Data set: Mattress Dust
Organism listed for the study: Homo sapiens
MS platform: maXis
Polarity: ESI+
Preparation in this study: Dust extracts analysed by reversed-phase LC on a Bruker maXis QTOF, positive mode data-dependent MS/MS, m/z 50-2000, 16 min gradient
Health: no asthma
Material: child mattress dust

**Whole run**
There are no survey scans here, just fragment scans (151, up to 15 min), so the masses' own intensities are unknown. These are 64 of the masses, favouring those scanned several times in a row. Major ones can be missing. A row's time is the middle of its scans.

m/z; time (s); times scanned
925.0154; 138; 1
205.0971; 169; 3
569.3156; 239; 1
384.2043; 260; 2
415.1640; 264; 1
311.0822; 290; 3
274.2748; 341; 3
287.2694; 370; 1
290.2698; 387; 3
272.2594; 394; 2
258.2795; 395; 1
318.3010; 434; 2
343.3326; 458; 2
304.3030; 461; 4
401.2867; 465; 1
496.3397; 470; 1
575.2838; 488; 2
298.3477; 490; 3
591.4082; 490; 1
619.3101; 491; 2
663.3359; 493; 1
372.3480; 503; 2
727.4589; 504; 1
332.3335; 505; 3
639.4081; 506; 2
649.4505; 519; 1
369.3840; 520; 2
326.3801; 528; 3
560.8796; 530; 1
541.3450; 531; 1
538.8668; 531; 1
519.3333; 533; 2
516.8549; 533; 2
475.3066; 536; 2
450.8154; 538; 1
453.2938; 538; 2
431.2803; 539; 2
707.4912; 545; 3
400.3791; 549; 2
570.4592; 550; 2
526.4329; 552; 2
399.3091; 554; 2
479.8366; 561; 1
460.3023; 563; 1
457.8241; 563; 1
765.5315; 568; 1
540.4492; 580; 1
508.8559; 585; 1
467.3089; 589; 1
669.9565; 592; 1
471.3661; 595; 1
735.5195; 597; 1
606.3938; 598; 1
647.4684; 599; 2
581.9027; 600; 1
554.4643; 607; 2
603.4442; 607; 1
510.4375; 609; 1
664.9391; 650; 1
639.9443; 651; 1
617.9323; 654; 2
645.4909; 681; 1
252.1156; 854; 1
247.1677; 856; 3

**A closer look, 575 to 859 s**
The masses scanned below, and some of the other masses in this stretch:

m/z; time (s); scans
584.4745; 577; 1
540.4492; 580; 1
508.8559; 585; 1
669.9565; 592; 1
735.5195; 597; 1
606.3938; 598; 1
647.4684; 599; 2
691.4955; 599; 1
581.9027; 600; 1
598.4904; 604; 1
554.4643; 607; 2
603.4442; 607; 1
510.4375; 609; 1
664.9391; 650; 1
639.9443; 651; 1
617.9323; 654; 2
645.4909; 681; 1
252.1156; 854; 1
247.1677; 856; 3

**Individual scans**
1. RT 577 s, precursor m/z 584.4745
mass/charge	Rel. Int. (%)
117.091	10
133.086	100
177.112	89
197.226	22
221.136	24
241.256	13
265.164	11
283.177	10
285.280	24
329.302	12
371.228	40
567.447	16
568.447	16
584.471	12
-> Tentatively CCCCCCCCCCCCCCOCCOCCOCCOCCOCCOCCOCCOCCO or a related isomer (C30H62O9, [M+NH4]+). (p = 0.52)

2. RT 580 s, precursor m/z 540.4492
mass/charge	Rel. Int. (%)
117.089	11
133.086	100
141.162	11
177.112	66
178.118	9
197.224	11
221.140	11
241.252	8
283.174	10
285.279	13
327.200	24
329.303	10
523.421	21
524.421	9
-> Ion C28H62NO8+, likely [M+NH4]+ of C28H58O8; structure open. (p = 0.83). Likely class: Organooxygen compounds. This scan alone may not settle the call.
Candidates for C28H58O8 [M+NH4]+, with the chance of each:
36% CCCCCCCCCCCCCCOCCOCCOCCOCCOCCOCCOCCO
64% none of these

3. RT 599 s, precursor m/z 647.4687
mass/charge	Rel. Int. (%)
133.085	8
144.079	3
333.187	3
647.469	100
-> Ion C33H68NaO10+, likely [M+Na]+ of C33H68O10; structure open. This scan alone may not settle the call. (p = 0.72).
Candidates for C33H68O10 [M+Na]+, with the chance of each:
17% CCCCCCCCCCCCCCCOCCOCCOCCOCCOCCOCCOCCOCCOCCO
7% CCCCCCCCCCCCOCC(C)OCC(C)OCC(C)OCCOCCOCCOCCOCCOCCO
6% CCCCCCCCCCCCCOCCOCCOCCOCCOCCOCCOCCOCCOCCOCC
70% none of these

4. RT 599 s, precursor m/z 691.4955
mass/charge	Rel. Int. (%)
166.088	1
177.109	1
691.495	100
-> Ion formula probably C35H72NaO11+. Another ion of the same compound would help confirm this.

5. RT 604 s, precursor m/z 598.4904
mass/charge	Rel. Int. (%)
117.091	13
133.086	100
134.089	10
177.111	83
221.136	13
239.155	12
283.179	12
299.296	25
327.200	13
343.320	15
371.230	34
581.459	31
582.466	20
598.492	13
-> Assigned product ions: 581.459 C31H65O9+, 371.230 C16H35O9+, 299.296 C19H39O2+. Tentatively CCCCCCCCCCCCCCCOCCOCCOCCOCCOCCOCCOCCOCCO or a related isomer (C31H64O9, [M+NH4]+). (p = 0.51).
Candidates for C31H64O9 [M+NH4]+, with the chance of each:
41% CCCCCCCCCCCCCCCOCCOCCOCCOCCOCCOCCOCCOCCO
59% none of these

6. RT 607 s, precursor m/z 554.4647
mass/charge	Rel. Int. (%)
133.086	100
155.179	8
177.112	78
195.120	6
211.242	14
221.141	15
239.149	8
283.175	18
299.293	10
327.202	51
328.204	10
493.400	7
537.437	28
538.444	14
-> Peaks explained: 537.437 C29H61O8+, 327.202 C14H31O8+, 283.175 C12H27O7+, 211.242 C15H31+. Tentatively CCCCCCCCCCCCCCCOCCOCCOCCOCCOCCOCCOCCO or a related isomer (C29H60O8, [M+NH4]+). (p = 0.55) Likely class: Organooxygen compounds.

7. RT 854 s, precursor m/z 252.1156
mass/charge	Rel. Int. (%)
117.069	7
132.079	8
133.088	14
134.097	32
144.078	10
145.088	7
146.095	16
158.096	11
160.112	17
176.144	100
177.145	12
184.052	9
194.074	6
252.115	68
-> Tentative formulas, best first: C12H18N3OS+ 0.26.

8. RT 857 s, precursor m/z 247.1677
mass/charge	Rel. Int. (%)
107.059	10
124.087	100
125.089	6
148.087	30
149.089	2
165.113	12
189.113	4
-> Ion formula probably C12H19N6+. (p = 0.74)

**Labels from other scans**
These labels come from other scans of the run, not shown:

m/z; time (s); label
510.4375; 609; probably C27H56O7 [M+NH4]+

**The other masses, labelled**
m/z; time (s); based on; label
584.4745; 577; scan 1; tentatively CCCCCCCCCCCCCCOCCOCCOCCOCCOCCOCCOCCOCCO or an isomer, C30H62O9 [M+NH4]+, usually a lab contaminant
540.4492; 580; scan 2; probably C28H58O8 [M+NH4]+
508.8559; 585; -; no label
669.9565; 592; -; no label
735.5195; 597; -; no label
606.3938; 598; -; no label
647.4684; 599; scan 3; probably C33H68O10 [M+Na]+
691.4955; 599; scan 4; tentatively C35H72NaO11+
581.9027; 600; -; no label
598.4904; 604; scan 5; tentatively CCCCCCCCCCCCCCCOCCOCCOCCOCCOCCOCCOCCOCCO or an isomer, C31H64O9 [M+NH4]+, usually a lab contaminant
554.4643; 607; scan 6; tentatively CCCCCCCCCCCCCCCOCCOCCOCCOCCOCCOCCOCCO or an isomer, C29H60O8 [M+NH4]+, usually a lab contaminant
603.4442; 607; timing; probably [M+Na]+ of the molecule that gives 598.4904 (tentatively CCCCCCCCCCCCCCCOCCOCCOCCOCCOCCOCCOCCOCCO or an isomer), usually a lab contaminant
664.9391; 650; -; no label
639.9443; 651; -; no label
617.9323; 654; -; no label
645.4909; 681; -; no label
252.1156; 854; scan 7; no label
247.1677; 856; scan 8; tentatively C12H19N6+

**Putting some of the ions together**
- At 604 s, 2 masses probably come from one molecule, tentatively CCCCCCCCCCCCCCCOCCOCCOCCOCCOCCOCCOCCOCCO or an isomer (C31H64O9), usually a lab contaminant: 598.4904 [M+NH4]+ and 603.4442 [M+Na]+.